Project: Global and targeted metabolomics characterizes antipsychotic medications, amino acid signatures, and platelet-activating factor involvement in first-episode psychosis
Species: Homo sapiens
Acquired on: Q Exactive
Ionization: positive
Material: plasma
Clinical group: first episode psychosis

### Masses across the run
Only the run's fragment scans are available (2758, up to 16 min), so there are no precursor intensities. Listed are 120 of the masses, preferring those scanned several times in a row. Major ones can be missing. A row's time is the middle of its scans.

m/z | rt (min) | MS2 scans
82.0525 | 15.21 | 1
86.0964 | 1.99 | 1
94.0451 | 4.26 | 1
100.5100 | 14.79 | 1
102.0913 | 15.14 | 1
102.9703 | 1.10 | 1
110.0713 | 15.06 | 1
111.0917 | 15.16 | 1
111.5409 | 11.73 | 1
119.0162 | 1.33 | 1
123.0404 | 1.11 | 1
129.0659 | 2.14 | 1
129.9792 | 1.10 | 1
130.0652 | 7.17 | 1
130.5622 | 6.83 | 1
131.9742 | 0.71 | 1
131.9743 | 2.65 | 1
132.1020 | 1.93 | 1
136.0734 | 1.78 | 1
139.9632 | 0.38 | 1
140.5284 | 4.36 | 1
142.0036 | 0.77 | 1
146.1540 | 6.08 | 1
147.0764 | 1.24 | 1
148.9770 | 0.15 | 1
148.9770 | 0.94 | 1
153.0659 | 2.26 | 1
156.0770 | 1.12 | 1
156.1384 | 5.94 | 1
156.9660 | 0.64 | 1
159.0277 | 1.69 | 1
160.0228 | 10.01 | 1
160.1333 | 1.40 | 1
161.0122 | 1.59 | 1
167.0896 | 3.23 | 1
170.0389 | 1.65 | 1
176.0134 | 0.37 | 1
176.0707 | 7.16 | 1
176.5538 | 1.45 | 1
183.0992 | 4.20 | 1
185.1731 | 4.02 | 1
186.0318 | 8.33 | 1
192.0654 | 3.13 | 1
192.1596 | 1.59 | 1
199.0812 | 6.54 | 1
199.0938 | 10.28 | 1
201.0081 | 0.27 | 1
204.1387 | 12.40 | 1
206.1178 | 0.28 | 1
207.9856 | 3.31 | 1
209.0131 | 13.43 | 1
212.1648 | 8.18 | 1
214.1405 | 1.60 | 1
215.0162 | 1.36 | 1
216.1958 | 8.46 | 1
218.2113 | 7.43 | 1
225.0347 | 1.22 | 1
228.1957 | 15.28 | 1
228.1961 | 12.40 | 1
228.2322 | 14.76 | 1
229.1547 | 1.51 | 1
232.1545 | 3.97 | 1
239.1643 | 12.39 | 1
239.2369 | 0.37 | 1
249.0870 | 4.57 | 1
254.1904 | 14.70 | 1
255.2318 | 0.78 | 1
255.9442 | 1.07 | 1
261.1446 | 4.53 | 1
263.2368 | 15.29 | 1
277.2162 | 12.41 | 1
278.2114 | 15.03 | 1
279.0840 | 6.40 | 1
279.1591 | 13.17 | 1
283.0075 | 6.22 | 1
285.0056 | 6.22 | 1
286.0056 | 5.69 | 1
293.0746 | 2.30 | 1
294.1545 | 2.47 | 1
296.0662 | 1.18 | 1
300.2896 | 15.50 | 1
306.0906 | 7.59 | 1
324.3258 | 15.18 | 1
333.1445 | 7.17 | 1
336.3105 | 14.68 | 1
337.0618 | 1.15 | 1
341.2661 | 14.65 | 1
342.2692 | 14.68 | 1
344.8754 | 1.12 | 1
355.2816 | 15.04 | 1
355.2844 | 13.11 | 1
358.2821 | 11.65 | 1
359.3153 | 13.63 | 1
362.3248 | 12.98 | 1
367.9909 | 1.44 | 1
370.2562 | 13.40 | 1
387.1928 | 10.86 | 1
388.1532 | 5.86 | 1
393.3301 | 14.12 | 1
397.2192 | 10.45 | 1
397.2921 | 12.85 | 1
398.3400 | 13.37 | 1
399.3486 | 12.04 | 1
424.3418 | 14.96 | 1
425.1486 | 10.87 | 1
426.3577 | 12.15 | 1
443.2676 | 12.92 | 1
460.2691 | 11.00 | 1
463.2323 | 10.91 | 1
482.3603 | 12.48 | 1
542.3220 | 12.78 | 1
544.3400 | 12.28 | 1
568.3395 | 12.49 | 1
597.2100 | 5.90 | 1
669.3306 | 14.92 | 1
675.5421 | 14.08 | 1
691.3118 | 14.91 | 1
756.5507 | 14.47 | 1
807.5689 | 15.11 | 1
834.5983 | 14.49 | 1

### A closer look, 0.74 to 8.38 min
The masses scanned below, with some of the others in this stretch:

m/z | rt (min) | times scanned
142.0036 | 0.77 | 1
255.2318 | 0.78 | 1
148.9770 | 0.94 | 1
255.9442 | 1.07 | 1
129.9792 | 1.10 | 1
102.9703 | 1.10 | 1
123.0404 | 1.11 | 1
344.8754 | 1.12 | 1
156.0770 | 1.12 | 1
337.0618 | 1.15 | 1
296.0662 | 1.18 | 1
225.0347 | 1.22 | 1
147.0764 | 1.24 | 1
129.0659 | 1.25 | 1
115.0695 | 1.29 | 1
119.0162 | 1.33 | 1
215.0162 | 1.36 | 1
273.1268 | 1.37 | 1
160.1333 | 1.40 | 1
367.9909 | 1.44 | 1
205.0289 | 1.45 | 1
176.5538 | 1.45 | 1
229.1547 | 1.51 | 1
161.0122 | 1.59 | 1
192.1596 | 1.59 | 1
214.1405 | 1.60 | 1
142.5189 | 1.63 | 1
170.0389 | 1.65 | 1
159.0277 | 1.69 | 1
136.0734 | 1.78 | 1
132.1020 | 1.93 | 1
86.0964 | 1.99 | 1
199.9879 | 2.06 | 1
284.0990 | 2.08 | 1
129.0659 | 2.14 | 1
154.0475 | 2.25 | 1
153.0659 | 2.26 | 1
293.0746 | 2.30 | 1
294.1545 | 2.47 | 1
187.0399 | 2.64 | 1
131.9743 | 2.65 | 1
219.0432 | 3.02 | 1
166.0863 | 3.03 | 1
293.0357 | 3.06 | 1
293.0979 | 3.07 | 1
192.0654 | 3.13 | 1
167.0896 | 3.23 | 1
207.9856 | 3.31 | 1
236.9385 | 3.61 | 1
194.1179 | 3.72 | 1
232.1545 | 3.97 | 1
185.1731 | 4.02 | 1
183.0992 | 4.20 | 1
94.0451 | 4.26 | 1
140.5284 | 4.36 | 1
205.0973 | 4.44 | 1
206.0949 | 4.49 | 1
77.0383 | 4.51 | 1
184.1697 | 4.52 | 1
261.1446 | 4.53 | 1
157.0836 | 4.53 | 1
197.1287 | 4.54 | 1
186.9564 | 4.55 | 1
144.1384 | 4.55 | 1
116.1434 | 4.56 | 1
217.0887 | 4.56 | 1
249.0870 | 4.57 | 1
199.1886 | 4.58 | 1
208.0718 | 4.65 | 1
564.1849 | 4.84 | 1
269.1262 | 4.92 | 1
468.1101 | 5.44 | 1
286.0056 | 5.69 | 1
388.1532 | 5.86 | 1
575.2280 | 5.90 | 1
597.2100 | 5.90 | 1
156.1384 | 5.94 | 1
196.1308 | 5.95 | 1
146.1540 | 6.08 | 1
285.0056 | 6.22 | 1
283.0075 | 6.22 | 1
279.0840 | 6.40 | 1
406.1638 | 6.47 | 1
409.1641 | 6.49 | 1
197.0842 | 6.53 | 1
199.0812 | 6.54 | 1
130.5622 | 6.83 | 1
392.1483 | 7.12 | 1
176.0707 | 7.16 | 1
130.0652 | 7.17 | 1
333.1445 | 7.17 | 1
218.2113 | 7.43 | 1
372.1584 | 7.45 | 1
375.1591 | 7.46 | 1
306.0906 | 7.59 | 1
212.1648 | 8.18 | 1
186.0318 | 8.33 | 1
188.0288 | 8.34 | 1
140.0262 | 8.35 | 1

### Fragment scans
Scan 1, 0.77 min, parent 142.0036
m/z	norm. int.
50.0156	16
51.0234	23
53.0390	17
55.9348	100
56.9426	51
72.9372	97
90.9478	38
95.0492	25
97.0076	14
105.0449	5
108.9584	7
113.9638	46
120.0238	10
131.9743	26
Composition C6H5O2S+; not identified further. What was isolated is the M+1 isotope of that ion.

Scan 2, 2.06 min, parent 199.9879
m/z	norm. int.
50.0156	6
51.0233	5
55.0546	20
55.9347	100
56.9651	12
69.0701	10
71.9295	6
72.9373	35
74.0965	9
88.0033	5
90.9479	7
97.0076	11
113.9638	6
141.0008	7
Probably not a sample metabolite as such: iron adduct ion, FeC5H8N2O3+.

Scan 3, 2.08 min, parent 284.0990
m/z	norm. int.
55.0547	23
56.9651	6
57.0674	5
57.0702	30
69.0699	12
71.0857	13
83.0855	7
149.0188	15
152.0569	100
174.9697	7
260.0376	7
Assigned product ions: 152.0569 C5H6N5O+, 149.0188 C3H5N2O5+, 71.0857 C5H11+, 69.0699 C5H9+, 57.0702 C4H9+, 55.0547 C4H7+. Likely formula C10H13N5O5 ([M+H]+, ion C10H14N5O5+).
Ranked candidates for C10H13N5O5 [M+H]+:
- Guanosine, Nc1nc2c(ncn2C2OC(CO)C(O)C2O)c(=O)[nH]1, p=0.33
- Crotonoside, Nc1nc(O)nc2c1ncn2C1OC(CO)C(O)C1O, p=0.03
- something else, p=0.64

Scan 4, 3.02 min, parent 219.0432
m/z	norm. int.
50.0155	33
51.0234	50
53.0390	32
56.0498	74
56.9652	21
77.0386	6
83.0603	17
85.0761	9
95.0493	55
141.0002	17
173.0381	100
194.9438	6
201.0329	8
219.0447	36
Formula only (level 4): C7H10N2O4S, [M+H]+.

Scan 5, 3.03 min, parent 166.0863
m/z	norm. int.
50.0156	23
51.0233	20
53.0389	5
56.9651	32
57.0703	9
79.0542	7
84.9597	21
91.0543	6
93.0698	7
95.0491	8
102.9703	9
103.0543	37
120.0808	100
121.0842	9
Likely formula C9H11NO2 ([M+H]+, ion C9H12NO2+).
Ranked candidates for C9H11NO2 [M+H]+:
- Phenylalanine, NC(Cc1ccccc1)C(=O)O, p=0.28
- something else, p=0.72

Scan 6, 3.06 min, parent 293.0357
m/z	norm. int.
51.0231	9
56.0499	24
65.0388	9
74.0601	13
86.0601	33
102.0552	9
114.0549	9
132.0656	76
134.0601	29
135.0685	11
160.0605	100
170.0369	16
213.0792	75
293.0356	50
Mass differences fit SO3 to 213.0792. Assigned ions: 213.0792 C10H14ClN2O+, 160.0605 C6H10NO4+, 132.0656 C5H10NO3+. Likely formula C10H13ClN2O4S ([M+H]+, ion C10H14ClN2O4S+).
Ranked candidates for C10H13ClN2O4S [M+H]+:
- O=S(=O)(O)Oc1ccc(N2CCNCC2)cc1Cl (in silico), p=0.08
- O=S(=O)(O)Oc1cc(N2CCNCC2)ccc1Cl (in silico), p=0.08
- something else, p=0.84

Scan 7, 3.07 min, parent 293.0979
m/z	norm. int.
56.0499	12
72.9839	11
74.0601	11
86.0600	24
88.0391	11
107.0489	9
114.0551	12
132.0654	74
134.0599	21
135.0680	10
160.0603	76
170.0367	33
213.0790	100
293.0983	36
Best ion formula, uncertain: C10H17N2O8+. The call may need more than this one scan.
Ranked candidates for C10H16N2O8 [M+H]+:
- EDTA, O=C(O)CN(CCN(CC(=O)O)CC(=O)O)CC(=O)O, p=0.48
- something else, p=0.52

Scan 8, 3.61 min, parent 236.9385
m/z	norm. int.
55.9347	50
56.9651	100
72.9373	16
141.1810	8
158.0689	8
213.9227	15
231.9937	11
Reads as inorganic or metal-containing ion.

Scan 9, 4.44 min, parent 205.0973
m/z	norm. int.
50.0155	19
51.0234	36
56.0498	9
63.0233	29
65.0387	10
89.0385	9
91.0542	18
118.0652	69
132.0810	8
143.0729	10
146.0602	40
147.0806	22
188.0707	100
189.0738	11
Fragments: 188.0707 C11H10NO2+, 146.0602 C9H8NO+, 118.0652 C8H8N+, 51.0234 C4H3+. Composition C11H13N2O2+; not identified further. Class: Indoles and derivatives.

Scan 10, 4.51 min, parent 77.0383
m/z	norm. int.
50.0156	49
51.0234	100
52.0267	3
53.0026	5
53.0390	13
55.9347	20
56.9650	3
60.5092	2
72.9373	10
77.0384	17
Tentatively Phenol, Oc1ccccc1 (C6H6O, [M+H-H2O]+).
Ranked candidates for C6H6O [M+H-H2O]+:
- Phenol, Oc1ccccc1, p=0.68
- something else, p=0.32

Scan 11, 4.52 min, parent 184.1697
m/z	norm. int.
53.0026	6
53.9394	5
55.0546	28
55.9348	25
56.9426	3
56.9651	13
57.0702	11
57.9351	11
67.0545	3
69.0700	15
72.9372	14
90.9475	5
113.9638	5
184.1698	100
Composition C11H22NO+; not identified further.

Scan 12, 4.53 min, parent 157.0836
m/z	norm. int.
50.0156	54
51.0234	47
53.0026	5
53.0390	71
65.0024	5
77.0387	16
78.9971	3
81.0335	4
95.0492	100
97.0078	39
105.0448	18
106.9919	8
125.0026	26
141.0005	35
Best ion formula, uncertain: C6H14NaO3+. The call may need more than this one scan.

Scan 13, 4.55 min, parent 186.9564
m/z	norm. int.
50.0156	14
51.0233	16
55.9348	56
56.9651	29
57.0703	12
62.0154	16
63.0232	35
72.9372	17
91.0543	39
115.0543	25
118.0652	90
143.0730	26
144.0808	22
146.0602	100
Reads as inorganic or metal-containing ion. A better scan would help confirm this.

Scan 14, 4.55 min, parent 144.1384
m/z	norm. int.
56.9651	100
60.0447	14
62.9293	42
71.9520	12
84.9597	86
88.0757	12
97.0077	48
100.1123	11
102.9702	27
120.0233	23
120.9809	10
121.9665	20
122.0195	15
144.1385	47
Mass differences fit C4H8 to 88.0757. Composition C8H18NO+; not identified further. A better scan would help confirm this. Much of the strong signal is not assigned to this ion.

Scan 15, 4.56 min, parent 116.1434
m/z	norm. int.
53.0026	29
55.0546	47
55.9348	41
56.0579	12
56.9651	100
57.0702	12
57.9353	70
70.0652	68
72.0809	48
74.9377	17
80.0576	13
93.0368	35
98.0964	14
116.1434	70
Mass differences fit C3H9N to 57.0702. By mass alone: 72.0809 C4H10N+, 57.0702 C4H9+. No formula scored well. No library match.

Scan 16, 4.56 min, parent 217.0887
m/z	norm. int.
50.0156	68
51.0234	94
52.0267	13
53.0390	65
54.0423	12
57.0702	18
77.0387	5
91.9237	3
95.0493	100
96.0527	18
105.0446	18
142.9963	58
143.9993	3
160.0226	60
By mass alone: 95.0493 C6H7O+, 57.0702 C4H9+, 53.0390 C4H5+, 51.0234 C4H3+. Tentative formulas, best first: C10H17O3S+ 0.20. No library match.

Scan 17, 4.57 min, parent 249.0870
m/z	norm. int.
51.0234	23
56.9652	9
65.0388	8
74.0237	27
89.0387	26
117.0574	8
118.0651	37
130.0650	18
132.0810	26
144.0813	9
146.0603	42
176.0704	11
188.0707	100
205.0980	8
Peaks explained: 188.0707 C11H10NO2+, 146.0603 C9H8NO+, 132.0810 C9H10N+, 118.0651 C8H8N+, 89.0387 C7H5+, 74.0237 C2H4NO2+. Likely formula C12H12N2O4 ([M+H]+, ion C12H13N2O4+).

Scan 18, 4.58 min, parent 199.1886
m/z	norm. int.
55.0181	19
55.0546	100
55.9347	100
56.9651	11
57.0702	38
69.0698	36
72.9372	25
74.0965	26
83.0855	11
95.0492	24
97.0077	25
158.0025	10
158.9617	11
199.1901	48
By mass alone: 74.0965 C4H12N+. No formula scored well. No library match.

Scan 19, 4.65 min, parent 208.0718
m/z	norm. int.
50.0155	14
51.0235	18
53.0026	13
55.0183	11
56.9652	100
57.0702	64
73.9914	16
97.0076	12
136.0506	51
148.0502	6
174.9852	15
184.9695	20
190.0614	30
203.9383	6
Mass differences fit H2O to 190.0614. Assigned ions: 190.0614 C9H8N3O2+, 136.0506 C6H6N3O+. Best ion formula, uncertain: C9H10N3O3+.

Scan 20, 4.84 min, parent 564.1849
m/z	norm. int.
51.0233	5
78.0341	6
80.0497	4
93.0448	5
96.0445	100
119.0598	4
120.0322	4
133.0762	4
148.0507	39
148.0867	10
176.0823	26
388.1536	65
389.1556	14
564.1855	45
Fragments: 176.0823 C9H10N3O+, 148.0867 C8H10N3+, 148.0507 C7H6N3O+, 96.0445 C5H6NO+, 93.0448 C5H5N2+, 78.0341 C5H4N+. Likely formula C25H30ClN5O8 ([M+H]+, ion C25H31ClN5O8+).
Ranked candidates for C25H30ClN5O8 [M+H]+:
- O=C(O)C1OC(Oc2ccc(N3CCN(CCCn4nc5ccccn5c4=O)CC3)cc2Cl)C(O)C(O)C1O (in silico), p=0.17
- something else, p=0.83

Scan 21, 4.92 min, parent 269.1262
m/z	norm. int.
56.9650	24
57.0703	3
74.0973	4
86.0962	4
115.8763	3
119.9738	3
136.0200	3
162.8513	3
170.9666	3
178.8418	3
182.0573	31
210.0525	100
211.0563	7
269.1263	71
Composition C14H18N2NaO2+; not identified further. Another ion of the same compound would help confirm this.

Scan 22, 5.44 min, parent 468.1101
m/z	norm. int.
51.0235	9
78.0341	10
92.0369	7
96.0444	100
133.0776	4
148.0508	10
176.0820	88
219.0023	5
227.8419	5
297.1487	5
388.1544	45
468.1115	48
Fragments: 388.1544 C19H23ClN5O2+, 176.0820 C9H10N3O+, 96.0444 C5H6NO+, 78.0341 C5H4N+. Likely formula C19H22ClN5O5S ([M+H]+, ion C19H23ClN5O5S+).
Ranked candidates for C19H22ClN5O5S [M+H]+:
- O=c1n(CCCN2CCN(c3ccc(OS(=O)(=O)O)c(Cl)c3)CC2)nc2ccccn12 (in silico), p=0.14
- O=c1n(CCCN2CCN(c3ccc(Cl)c(OS(=O)(=O)O)c3)CC2)nc2ccccn12 (in silico), p=0.07
- something else, p=0.79

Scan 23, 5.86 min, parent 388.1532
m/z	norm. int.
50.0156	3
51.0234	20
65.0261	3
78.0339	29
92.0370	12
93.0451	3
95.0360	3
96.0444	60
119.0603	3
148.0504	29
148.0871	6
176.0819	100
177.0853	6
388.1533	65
By mass alone: 148.0871 C8H10N3+, 96.0444 C5H6NO+, 78.0339 C5H4N+, 51.0234 C4H3+. Tentative formulas, best first: C19H23ClN5O2+ 0.45; C16H26N3O6S+ 0.11. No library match.

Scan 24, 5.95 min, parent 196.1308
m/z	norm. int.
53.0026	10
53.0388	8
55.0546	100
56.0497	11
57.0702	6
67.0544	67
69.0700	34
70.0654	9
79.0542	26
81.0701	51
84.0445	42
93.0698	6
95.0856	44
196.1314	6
Composition C9H19NNaO2+; not identified further. Another ion of the same compound would help confirm this.

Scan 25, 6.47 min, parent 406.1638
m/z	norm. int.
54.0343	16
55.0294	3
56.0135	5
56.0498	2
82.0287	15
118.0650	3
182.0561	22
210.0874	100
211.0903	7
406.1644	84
Peaks explained: 210.0874 C9H12N3O3+, 182.0561 C7H8N3O3+, 82.0287 C4H4NO+, 56.0135 C2H2NO+, 54.0343 C3H4N+. Best ion formula, uncertain: C19H25ClN5O3+.

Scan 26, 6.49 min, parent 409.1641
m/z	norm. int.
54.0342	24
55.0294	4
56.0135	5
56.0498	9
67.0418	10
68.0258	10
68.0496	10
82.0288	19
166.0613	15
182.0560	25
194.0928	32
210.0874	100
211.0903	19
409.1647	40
By mass alone: 82.0288 C4H4NO+, 68.0496 C4H6N+, 56.0498 C3H6N+, 56.0135 C2H2NO+, 54.0342 C3H4N+. No formula scored well. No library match.

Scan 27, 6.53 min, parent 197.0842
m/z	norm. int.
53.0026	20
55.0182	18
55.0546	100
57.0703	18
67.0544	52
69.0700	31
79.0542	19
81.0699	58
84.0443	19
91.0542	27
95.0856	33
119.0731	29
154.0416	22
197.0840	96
Tentatively 1-(3-Chlorophenyl)piperazine, Clc1cccc(N2CCNCC2)c1 (C10H13ClN2, [M+H]+). The call may need more than this one scan.
Ranked candidates for C10H13ClN2 [M+H]+:
- 1-(3-Chlorophenyl)piperazine, Clc1cccc(N2CCNCC2)c1, p=0.55
- something else, p=0.45

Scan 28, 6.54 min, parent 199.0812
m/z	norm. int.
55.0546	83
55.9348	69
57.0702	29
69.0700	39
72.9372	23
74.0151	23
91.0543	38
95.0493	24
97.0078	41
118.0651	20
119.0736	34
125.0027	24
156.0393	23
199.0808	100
No formula scored well. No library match.

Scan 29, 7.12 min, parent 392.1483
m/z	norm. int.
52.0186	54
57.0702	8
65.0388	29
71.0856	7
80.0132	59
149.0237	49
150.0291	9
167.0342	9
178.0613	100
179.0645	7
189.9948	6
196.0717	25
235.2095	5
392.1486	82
Tentative formulas, best first: C15H26N3O7S+ 0.67. Top candidate: [M+H]+ of C15H25N3O7S. Under C15H26N3O7S+: assigned product ions: 178.0613 C8H8N3O2+, 80.0132 C4H2NO+, 52.0186 C3H2N+. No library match.

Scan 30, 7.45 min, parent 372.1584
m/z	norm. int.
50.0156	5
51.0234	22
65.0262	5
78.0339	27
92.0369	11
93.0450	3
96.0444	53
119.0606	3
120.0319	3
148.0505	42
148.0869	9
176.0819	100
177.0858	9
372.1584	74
Fragment formulas: 176.0819 C9H10N3O+, 96.0444 C5H6NO+. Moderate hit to Trazodone, O=c1n(CCCN2CCN(c3cccc(Cl)c3)CC2)nc2ccccn12; C19H22ClN5O as [M+H]+. The formula is firmer than the structure.

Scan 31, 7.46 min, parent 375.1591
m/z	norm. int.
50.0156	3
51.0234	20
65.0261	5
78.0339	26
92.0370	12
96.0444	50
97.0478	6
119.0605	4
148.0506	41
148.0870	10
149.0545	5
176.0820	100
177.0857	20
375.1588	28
By mass alone: 148.0870 C8H10N3+, 96.0444 C5H6NO+, 78.0339 C5H4N+, 51.0234 C4H3+. No formula scored well. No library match.

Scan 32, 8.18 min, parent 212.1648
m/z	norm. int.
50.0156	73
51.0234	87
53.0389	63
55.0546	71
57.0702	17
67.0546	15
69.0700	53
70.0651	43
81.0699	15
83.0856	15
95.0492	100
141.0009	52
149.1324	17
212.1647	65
Composition C12H22NO2+; not identified further. Another ion of the same compound would help confirm this.

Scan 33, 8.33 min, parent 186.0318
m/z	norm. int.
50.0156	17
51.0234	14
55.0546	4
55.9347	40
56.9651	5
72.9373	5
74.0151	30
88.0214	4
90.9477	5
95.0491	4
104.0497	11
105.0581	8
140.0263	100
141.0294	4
Fragment formulas: 140.0263 C7H7ClN+, 104.0497 C7H6N+, 55.0546 C4H7+, 51.0234 C4H3+. Likely formula C8H8ClNO2 ([M+H]+, ion C8H9ClNO2+).
Ranked candidates for C8H8ClNO2 [M+H]+:
- 2-(4-chloroanilino)acetic acid, O=C(O)CNc1ccc(Cl)cc1, p=0.28
- 2-(3-chloroanilino)acetic acid, O=C(O)CNc1cccc(Cl)c1, p=0.04
- something else, p=0.68

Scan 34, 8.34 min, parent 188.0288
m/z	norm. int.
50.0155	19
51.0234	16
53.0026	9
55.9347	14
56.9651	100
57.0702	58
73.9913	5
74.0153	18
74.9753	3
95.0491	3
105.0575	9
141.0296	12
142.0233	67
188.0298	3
Mass differences fit CH2O2 to 142.0233. Best ion formula, uncertain: C8H9ClNO2+. What was isolated is the M+2 isotope of that ion.

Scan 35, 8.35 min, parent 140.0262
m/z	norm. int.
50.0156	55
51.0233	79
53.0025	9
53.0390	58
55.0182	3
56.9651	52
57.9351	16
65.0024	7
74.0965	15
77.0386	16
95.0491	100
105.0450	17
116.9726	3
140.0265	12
Composition C7H7ClN+; not identified further. May be an in-source fragment.

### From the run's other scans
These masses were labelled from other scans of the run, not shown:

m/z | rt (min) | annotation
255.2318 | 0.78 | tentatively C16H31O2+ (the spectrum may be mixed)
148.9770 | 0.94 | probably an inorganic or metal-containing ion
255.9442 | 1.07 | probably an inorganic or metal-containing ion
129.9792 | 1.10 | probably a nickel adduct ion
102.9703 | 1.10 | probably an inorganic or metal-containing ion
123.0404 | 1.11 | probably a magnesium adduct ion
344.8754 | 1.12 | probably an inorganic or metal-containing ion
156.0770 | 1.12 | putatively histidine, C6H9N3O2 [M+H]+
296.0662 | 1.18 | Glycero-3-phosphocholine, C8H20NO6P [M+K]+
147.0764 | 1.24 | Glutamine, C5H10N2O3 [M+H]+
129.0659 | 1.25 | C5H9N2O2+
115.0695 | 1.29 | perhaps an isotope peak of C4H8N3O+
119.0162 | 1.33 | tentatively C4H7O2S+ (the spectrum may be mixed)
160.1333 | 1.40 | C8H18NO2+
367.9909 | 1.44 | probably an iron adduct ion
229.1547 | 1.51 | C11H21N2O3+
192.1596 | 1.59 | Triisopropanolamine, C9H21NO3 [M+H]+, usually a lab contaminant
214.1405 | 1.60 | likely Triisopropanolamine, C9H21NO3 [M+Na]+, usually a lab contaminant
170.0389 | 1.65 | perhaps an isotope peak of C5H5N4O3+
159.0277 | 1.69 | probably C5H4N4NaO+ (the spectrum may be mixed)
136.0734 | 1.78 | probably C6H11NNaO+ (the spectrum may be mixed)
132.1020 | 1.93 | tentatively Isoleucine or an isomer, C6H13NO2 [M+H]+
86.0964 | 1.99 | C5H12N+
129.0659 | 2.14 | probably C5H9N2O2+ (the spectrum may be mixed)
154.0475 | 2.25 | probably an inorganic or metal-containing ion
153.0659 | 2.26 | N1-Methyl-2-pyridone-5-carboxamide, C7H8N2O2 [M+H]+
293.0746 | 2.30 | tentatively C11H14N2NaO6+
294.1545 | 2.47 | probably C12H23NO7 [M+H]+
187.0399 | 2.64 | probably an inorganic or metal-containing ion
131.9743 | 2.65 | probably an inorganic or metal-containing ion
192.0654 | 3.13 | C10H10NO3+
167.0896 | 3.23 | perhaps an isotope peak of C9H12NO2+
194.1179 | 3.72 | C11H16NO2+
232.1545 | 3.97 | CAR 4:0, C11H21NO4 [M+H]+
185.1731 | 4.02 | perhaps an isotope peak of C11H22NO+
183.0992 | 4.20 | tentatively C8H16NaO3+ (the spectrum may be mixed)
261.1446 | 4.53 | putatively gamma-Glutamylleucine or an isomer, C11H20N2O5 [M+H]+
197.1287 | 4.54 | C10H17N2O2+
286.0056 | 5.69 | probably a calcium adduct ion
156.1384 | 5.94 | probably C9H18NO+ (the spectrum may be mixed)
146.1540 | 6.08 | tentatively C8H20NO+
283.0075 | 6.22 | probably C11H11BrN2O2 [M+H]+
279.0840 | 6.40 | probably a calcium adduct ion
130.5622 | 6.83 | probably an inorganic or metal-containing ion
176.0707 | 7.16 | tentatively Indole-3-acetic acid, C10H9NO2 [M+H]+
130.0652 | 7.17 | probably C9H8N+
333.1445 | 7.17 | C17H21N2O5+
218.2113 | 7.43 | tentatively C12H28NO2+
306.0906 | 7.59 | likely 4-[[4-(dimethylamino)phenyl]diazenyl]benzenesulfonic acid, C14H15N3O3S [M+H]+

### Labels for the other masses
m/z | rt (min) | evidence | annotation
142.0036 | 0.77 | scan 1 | perhaps an isotope peak of C6H5O2S+
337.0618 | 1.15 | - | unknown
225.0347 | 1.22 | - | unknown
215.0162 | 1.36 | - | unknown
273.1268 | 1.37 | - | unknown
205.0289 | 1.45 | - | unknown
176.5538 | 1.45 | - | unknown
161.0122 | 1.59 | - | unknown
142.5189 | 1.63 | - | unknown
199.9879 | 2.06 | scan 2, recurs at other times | probably an iron adduct ion (perhaps background, or a peak's tail)
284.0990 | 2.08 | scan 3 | probably C10H13N5O5 [M+H]+
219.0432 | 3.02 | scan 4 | probably C7H10N2O4S [M+H]+
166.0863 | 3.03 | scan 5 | probably C9H11NO2 [M+H]+
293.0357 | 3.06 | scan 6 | probably C10H13ClN2O4S [M+H]+
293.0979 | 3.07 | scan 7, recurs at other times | tentatively C10H17N2O8+ (perhaps background, or a peak's tail)
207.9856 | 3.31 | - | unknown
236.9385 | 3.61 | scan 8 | probably an inorganic or metal-containing ion
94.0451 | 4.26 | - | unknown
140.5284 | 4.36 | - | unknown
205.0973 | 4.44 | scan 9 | C11H13N2O2+
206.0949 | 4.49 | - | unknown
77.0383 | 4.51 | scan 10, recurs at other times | tentatively Phenol, C6H6O [M+H-H2O]+ (perhaps background, or a peak's tail)
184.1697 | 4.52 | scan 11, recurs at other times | probably C11H22NO+ (perhaps background, or a peak's tail)
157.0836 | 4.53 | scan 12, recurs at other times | tentatively C6H14NaO3+ (perhaps background, or a peak's tail)
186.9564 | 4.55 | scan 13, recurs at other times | probably an inorganic or metal-containing ion (perhaps background, or a peak's tail)
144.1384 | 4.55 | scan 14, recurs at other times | probably C8H18NO+ (the spectrum may be mixed) (perhaps background, or a peak's tail)
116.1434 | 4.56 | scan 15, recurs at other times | unknown (perhaps background, or a peak's tail)
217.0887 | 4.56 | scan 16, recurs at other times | unknown (perhaps background, or a peak's tail)
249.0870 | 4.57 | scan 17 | probably C12H12N2O4 [M+H]+
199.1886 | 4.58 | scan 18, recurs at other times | unknown (perhaps background, or a peak's tail)
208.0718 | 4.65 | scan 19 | tentatively C9H10N3O3+
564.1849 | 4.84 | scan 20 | probably C25H30ClN5O8 [M+H]+
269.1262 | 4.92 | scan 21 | probably C14H18N2NaO2+
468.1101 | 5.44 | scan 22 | probably C19H22ClN5O5S [M+H]+
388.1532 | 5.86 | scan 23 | unknown
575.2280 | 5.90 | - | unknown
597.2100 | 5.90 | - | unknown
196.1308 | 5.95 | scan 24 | probably C9H19NNaO2+
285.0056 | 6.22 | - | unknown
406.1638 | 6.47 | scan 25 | tentatively C19H25ClN5O3+
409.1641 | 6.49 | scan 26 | unknown
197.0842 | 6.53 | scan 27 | tentatively 1-(3-Chlorophenyl)piperazine, C10H13ClN2 [M+H]+
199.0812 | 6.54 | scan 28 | unknown
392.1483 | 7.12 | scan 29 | unknown
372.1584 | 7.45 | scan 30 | tentatively Trazodone or an isomer, C19H22ClN5O [M+H]+
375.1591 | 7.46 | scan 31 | unknown
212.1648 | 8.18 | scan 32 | probably C12H22NO2+
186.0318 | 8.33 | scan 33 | probably C8H8ClNO2 [M+H]+
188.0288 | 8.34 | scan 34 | perhaps an isotope peak of C8H9ClNO2+
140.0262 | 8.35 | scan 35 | probably C7H7ClN+